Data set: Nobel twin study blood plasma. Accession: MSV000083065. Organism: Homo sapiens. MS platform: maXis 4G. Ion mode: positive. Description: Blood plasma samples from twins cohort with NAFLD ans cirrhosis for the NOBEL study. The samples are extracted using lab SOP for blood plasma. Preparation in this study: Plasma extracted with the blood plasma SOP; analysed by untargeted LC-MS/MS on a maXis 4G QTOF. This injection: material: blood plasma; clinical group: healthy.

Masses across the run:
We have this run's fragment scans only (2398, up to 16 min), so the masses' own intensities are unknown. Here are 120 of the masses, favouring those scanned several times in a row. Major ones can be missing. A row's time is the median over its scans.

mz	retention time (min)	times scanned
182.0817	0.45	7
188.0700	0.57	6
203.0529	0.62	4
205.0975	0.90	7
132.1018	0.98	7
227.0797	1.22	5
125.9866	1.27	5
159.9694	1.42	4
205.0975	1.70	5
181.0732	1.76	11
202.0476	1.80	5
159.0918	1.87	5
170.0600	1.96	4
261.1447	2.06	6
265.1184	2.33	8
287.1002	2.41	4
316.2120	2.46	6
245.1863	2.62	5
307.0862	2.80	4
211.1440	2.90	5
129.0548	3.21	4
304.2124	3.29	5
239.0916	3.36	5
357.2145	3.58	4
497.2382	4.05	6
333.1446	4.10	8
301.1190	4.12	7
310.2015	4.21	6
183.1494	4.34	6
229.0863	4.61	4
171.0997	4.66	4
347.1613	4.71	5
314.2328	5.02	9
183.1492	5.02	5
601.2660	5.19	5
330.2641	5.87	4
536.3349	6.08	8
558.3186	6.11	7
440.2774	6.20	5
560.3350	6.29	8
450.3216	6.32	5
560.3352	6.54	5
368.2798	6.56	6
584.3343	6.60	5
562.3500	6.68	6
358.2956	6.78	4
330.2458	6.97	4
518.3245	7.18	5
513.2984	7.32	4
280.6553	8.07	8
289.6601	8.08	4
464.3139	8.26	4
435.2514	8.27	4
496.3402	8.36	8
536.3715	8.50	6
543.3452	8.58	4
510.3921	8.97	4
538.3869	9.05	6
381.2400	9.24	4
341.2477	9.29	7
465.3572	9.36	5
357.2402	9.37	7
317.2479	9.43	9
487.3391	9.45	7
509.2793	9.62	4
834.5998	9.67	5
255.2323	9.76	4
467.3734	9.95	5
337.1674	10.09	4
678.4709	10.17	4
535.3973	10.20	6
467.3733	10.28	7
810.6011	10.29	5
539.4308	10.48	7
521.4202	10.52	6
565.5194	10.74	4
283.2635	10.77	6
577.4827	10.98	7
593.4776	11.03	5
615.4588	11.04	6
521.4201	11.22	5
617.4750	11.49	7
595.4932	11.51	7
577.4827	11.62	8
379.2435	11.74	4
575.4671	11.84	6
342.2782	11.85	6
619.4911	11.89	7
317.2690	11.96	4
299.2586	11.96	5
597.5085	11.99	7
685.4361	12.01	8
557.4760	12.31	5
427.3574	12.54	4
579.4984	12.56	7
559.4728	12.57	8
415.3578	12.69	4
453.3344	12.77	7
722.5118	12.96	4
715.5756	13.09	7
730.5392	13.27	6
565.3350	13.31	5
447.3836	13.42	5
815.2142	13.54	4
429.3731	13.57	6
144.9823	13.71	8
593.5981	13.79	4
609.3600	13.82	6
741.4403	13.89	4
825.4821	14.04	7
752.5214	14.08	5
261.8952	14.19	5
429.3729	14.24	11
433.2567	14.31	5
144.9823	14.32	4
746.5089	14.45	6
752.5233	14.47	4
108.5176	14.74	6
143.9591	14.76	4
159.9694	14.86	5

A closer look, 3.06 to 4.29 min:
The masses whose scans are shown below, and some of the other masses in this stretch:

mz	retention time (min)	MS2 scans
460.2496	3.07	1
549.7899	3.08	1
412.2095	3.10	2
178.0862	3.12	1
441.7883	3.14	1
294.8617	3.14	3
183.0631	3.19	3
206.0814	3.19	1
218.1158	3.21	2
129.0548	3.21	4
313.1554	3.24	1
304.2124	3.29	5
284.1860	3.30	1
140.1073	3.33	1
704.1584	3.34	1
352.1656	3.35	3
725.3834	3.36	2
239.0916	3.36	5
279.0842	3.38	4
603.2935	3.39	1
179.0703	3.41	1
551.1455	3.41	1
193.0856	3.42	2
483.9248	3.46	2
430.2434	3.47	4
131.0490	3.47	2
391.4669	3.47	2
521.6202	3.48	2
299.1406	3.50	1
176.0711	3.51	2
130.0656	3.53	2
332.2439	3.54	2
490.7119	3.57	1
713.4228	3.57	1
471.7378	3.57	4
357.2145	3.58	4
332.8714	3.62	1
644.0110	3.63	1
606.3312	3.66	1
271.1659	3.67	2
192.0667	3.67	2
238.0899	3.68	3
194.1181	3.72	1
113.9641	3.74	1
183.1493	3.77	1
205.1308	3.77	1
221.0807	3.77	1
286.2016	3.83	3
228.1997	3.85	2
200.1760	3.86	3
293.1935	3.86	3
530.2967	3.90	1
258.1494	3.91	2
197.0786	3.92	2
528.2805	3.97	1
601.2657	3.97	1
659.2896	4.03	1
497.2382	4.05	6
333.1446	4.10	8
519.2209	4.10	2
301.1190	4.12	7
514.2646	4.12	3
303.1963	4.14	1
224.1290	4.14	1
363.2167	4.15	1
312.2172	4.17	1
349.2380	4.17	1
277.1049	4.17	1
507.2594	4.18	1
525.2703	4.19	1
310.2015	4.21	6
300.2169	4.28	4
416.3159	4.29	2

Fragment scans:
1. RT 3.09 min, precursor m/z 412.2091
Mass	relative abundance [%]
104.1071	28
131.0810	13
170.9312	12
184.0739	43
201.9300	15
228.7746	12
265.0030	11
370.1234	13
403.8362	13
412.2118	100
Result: Best ion formula, uncertain: C17H35NO8P+. A better scan would help confirm this.

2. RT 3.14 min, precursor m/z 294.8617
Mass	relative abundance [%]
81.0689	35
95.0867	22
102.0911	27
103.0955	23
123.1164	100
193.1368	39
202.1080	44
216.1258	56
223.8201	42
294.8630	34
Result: Formula: undetermined. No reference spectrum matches.

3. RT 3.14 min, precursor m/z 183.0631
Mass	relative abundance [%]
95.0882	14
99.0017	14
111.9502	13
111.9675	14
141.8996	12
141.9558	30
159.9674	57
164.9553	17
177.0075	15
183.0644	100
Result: Likely inorganic or metal-containing ion. A better scan would help confirm this.

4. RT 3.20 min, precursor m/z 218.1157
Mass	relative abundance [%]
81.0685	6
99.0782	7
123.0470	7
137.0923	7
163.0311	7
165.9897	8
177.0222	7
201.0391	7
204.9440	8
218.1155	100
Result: Best ion formula, uncertain: C11H17NNaO2+. This ion alone may not settle the call.

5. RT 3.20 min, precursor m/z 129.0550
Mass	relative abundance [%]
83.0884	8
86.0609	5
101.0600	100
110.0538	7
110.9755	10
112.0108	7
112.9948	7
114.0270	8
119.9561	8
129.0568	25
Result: C6H9O3+; most likely C6H8O3 as [M+H]+. No structure assigned. A better scan would help confirm this.
Assigned peaks: 101.0600 C5H9O2+ (loss of CO)
Possible structures for C6H8O3 [M+H]+ (probability): Furaneol, CC1=C(O)C(=O)C(C)O1, p=0.32; 4,4-dimethyl-5-methylidenedioxolan-3-one, C=C1OOC(=O)C1(C)C, p=0.11; not listed, p=0.57

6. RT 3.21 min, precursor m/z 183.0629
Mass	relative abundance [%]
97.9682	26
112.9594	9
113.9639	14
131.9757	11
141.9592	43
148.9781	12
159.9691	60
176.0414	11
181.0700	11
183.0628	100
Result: Likely inorganic or metal-containing ion.

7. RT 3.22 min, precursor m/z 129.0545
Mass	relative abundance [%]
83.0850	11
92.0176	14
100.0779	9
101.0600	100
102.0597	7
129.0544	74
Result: C6H9O3+; most likely C6H8O3 as [M+H]+. No structure assigned.
Assigned peaks: 129.0544 C6H9O3+ precursor; 101.0600 C5H9O2+ (loss of CO)
Possible structures for C6H8O3 [M+H]+ (probability): Furaneol, CC1=C(O)C(=O)C(C)O1, p=0.36; 4,4-dimethyl-5-methylidenedioxolan-3-one, C=C1OOC(=O)C1(C)C, p=0.12; not listed, p=0.52

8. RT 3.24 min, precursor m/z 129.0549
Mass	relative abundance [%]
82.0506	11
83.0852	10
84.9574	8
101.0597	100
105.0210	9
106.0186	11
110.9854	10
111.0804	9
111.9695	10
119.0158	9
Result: The ion is C6H9O3+. A better scan would help confirm this.
Assigned peaks: 101.0597 C5H9O2+ (loss of CO)
Possible structures for C6H10O4 [M+H-H2O]+ (probability): Monomethyl glutaric acid, COC(=O)CCCC(=O)O, p=0.28; adipic acid, O=C(O)CCCCC(=O)O, p=0.08; 2-Methylglutaric acid, CC(CCC(=O)O)C(=O)O, p=0.03; not listed, p=0.61

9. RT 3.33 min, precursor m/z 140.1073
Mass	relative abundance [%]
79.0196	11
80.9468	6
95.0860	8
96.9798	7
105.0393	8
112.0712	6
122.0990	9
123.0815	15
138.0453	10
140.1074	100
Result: Best ion formula, uncertain: C8H14NO+.

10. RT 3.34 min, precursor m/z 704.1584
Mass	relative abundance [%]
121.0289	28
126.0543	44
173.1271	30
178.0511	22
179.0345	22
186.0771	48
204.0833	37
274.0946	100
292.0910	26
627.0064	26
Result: Formula: undetermined. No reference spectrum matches.

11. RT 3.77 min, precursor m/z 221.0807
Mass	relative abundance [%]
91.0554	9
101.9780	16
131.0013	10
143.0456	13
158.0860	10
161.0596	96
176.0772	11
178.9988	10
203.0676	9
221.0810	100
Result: The ion is C12H13O4+.
Assigned peaks: 221.0810 C12H13O4+ precursor; 161.0596 C10H9O2+ (loss of C2H4O2)

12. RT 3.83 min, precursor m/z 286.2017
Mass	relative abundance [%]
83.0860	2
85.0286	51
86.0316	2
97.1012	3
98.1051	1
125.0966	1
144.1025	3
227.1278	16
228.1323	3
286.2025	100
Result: The ion is C15H28NO4+.
Assigned peaks: 286.2025 C15H28NO4+ precursor; 227.1278 C12H19O4+ (loss of C3H9N); 144.1025 C7H14NO2+; 97.1012 C7H13+; 85.0286 C4H5O2+

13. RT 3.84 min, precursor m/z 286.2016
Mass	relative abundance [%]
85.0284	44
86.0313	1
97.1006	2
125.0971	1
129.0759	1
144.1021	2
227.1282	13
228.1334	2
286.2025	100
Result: The ion is C15H28NO4+.
Assigned peaks: 286.2025 C15H28NO4+ precursor; 227.1282 C12H19O4+ (loss of C3H9N); 97.1006 C7H13+; 85.0284 C4H5O2+

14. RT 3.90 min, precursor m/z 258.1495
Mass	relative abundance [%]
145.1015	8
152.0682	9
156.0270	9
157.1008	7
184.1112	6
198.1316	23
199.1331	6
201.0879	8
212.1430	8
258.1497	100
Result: Best ion formula, uncertain: C16H20NO2+.

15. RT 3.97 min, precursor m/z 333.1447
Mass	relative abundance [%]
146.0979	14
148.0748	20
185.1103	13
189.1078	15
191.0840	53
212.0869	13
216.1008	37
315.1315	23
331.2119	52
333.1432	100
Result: The ion is C17H21N2O5+. A better scan would help confirm this.

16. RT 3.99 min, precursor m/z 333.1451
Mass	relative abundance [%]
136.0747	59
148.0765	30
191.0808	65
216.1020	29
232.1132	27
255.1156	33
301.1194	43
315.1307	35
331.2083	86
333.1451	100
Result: Best ion formula, uncertain: C17H21N2O5+. A better scan would help confirm this.

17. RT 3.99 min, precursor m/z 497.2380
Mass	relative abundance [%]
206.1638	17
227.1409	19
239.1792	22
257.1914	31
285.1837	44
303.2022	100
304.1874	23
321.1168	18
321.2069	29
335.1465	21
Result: Best ion formula, uncertain: C25H37O10+.

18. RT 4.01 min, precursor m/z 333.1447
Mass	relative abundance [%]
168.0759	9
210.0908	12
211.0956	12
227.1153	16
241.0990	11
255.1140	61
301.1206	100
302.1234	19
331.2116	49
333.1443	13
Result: C17H21N2O5+; most likely C17H20N2O5 as [M+H]+. No structure assigned.

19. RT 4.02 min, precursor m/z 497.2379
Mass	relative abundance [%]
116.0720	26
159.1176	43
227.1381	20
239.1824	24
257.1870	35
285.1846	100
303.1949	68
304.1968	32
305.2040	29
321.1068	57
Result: Formula: undetermined. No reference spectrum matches.

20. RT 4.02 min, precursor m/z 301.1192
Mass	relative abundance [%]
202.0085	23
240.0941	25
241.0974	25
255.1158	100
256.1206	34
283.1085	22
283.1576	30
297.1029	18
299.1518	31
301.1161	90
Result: Mass differences fit H2O to 283.1085, C2H4O2 to 241.0974. Formula: undetermined. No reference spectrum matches.

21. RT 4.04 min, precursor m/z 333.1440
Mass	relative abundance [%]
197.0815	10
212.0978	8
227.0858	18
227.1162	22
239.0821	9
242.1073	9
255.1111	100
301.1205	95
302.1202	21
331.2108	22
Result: Best ion formula, uncertain: C17H21N2O5+. A better scan would help confirm this.

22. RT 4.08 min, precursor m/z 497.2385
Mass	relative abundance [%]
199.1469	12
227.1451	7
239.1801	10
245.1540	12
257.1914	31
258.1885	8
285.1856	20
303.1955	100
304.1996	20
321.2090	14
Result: The ion is C25H37O10+. A better scan would help confirm this.
Assigned peaks: 303.1955 C19H27O3+; 285.1856 C19H25O2+; 245.1540 C16H21O2+; 239.1801 C18H23+

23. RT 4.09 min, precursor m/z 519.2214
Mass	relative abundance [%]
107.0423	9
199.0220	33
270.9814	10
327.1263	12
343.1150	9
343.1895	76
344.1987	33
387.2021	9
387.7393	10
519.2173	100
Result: Best ion formula, uncertain: C25H36NaO10+. A better scan would help confirm this.
Assigned peaks: 519.2173 C25H36NaO10+ precursor; 387.2021 C19H31O8+; 344.1987 C21H28O4+•; 343.1895 C21H27O4+; 343.1150 C17H20NaO6+; 199.0220 C6H8NaO6+

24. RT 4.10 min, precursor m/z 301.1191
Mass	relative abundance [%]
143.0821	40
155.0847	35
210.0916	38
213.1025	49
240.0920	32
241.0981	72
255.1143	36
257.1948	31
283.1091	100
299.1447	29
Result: The ion is C16H17N2O4+. A better scan would help confirm this.

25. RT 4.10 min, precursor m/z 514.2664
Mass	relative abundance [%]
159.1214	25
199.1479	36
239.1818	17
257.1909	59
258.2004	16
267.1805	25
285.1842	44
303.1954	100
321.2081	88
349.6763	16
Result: Best ion formula, uncertain: C25H40NO10+. A better scan would help confirm this.
Assigned peaks: 321.2081 C22H27NO+•; 303.1954 C19H27O3+; 285.1842 C19H25O2+; 267.1805 C12H27O6+; 257.1909 C18H25O+; 199.1479 C15H19+

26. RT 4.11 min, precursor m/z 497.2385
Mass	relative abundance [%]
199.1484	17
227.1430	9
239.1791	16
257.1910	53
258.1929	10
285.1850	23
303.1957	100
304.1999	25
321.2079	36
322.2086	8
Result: C25H37O10+; most likely C25H36O10 as [M+H]+. No structure assigned.
Assigned peaks: 303.1957 C19H27O3+; 285.1850 C19H25O2+; 257.1910 C18H25O+; 239.1791 C18H23+; 227.1430 C16H19O+; 199.1484 C15H19+

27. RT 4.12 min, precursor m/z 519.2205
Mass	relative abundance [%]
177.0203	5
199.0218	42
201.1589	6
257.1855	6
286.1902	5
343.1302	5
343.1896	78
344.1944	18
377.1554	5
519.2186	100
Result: Appears at about the same time as scan 26, and together they fit one molecule, C25H36O10, as [M+H]+ there and [M+Na]+ here. That would make the ion C25H36NaO10+.
Assigned peaks: 519.2186 C25H36NaO10+ precursor; 343.1896 C21H27O4+; 199.0218 C6H8NaO6+

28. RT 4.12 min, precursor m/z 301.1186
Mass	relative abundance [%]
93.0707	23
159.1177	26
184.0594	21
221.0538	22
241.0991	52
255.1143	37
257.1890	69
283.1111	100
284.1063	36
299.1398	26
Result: C16H17N2O4+; most likely C16H16N2O4 as [M+H]+. No structure assigned.

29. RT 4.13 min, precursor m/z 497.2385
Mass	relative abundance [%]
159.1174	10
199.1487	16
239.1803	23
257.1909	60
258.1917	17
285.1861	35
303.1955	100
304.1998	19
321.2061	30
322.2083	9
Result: C25H37O10+; most likely C25H36O10 as [M+H]+. No structure assigned.
Assigned peaks: 321.2061 C19H29O4+; 303.1955 C19H27O3+; 285.1861 C19H25O2+; 257.1909 C18H25O+; 239.1803 C18H23+; 199.1487 C15H19+; 159.1174 C12H15+

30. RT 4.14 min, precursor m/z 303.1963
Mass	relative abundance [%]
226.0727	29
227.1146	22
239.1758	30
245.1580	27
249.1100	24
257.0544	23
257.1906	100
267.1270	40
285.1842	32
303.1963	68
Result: Best ion formula, uncertain: C19H27O3+. Much of the strong signal is not assigned to this ion.

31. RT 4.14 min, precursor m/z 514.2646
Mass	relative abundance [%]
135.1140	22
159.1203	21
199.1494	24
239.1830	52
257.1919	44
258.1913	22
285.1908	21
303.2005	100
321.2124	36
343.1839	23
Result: Elutes with scan 26, and together they fit one molecule, C25H36O10, as [M+H]+ there and [M+NH4]+ here. So this ion is probably C25H40NO10+.

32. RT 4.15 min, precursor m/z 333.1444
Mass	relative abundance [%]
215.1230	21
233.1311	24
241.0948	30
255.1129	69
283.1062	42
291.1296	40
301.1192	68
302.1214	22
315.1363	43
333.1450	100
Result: Best ion formula, uncertain: C17H21N2O5+.

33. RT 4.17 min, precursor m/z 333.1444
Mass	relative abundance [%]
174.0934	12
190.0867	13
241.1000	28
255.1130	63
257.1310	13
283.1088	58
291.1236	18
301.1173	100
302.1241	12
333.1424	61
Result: Mass differences fit CH4O to 301.1173. Candidate ion formulas, none certain: C17H21N2O5+ 0.33. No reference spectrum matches.

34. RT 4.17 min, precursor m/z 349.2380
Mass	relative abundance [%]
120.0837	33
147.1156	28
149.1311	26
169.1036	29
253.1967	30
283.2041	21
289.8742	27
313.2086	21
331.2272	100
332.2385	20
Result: The ion is C21H33O4+. Much of the strong signal is not assigned to this ion.

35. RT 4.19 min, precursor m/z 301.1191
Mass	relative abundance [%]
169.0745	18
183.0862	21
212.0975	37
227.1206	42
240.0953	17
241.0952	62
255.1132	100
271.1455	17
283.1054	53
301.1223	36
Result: The ion is C16H17N2O4+. A better scan would help confirm this.

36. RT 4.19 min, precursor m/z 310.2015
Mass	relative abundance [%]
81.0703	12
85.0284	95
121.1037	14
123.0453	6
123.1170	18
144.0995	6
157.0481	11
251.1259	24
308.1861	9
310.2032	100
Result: The ion is C17H28NO4+.
Assigned peaks: 310.2032 C17H28NO4+ precursor; 123.1170 C9H15+; 85.0284 C4H5O2+; 81.0703 C6H9+

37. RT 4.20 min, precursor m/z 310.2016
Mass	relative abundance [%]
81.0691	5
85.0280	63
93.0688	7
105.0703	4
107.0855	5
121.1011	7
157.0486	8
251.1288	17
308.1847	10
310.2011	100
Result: acylcarnitine; CAR 10:3; C17H27NO4; [M+H]+.
Assigned peaks: 310.2011 C17H28NO4+ precursor; 251.1288 C14H19O4+ (loss of C3H9N); 157.0486 C7H9O4+; 121.1011 C9H13+; 107.0855 C8H11+; 105.0703 C8H9+; 85.0280 C4H5O2+; 81.0691 C6H9+

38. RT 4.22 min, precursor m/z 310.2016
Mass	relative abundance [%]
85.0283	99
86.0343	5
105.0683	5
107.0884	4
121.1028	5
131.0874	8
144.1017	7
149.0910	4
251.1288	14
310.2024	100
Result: Lipid: CAR 10:3 (C17H27NO4, [M+H]+).
Assigned peaks: 310.2024 C17H28NO4+ precursor; 251.1288 C14H19O4+ (loss of C3H9N); 144.1017 C7H14NO2+; 85.0283 C4H5O2+

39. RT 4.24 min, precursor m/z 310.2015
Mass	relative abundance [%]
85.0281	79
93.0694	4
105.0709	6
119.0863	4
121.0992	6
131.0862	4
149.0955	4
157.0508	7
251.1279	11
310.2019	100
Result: The ion is C17H28NO4+. Likely class: Fatty Acyls.
Assigned peaks: 310.2019 C17H28NO4+ precursor; 251.1279 C14H19O4+ (loss of C3H9N); 149.0955 C10H13O+; 131.0862 C10H11+; 119.0863 C9H11+; 105.0709 C8H9+; 93.0694 C7H9+; 85.0281 C4H5O2+

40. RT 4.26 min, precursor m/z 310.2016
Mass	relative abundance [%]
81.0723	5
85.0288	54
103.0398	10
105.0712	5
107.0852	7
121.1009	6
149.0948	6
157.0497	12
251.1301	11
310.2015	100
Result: The ion is C17H28NO4+.
Assigned peaks: 310.2015 C17H28NO4+ precursor; 157.0497 C7H9O4+; 121.1009 C9H13+; 107.0852 C8H11+; 103.0398 C4H7O3+; 85.0288 C4H5O2+

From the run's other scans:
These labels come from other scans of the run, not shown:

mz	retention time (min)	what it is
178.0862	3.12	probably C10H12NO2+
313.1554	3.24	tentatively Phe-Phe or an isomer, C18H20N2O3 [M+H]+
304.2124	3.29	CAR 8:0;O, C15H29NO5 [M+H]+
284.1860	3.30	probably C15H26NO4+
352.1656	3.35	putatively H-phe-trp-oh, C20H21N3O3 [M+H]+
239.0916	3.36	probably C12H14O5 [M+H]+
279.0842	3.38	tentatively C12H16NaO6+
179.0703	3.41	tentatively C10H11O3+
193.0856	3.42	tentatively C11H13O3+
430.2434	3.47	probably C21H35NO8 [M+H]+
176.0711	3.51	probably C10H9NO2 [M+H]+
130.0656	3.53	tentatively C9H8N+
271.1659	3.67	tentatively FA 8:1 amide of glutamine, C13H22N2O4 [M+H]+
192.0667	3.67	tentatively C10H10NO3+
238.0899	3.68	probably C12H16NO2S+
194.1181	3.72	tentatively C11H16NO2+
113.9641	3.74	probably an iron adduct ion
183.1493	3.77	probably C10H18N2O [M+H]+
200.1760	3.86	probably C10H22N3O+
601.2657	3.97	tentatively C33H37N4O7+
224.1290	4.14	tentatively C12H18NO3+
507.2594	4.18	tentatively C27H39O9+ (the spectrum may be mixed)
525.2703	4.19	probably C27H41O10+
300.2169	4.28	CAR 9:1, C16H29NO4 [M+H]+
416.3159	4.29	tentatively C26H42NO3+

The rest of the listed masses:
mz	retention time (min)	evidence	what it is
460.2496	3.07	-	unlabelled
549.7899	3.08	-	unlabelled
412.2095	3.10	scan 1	tentatively C17H35NO8P+
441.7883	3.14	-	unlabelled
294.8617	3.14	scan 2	unlabelled
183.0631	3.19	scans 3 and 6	probably an inorganic or metal-containing ion
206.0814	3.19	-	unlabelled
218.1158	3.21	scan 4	tentatively C11H17NNaO2+
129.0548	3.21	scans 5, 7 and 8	probably C6H8O3 [M+H]+
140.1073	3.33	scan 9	tentatively C8H14NO+
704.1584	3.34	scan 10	unlabelled
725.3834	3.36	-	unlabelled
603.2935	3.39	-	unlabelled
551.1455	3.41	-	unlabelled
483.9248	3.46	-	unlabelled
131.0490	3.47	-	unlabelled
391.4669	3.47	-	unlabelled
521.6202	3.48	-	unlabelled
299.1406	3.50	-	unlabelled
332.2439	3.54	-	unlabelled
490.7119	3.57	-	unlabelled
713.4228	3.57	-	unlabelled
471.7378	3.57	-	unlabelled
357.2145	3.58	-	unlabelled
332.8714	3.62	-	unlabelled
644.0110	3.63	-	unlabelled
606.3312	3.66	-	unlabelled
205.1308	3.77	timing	probably [M+Na]+ of the molecule that gives 183.1493 (C10H18N2O)
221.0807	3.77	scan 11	C12H13O4+
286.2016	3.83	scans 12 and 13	C15H28NO4+
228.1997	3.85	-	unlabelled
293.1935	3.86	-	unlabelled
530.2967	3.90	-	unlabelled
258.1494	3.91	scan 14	tentatively C16H20NO2+
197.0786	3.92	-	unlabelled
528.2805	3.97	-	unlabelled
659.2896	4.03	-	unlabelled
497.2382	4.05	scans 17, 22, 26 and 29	probably C25H36O10 [M+H]+
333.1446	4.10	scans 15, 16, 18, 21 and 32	probably C17H20N2O5 [M+H]+
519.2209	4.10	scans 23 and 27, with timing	probably [M+Na]+ of the molecule that gives 497.2382 (C25H36O10)
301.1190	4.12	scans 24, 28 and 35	probably C16H16N2O4 [M+H]+
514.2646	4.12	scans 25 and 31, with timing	probably [M+NH4]+ of the molecule that gives 497.2382 (C25H36O10)
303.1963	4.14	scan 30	tentatively C19H27O3+ (the spectrum may be mixed)
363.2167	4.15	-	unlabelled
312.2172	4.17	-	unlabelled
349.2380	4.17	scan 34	probably C21H33O4+ (the spectrum may be mixed)
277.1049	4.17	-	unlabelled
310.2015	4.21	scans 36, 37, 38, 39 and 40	CAR 10:3, C17H27NO4 [M+H]+

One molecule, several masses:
- At 3.77 min, 2 masses probably come from one molecule, C10H18N2O: 183.1493 [M+H]+ and 205.1308 [M+Na]+.
- At 4.05 min, 3 masses probably come from one molecule, C25H36O10: 497.2382 [M+H]+, 519.2209 [M+Na]+ and 514.2646 [M+NH4]+.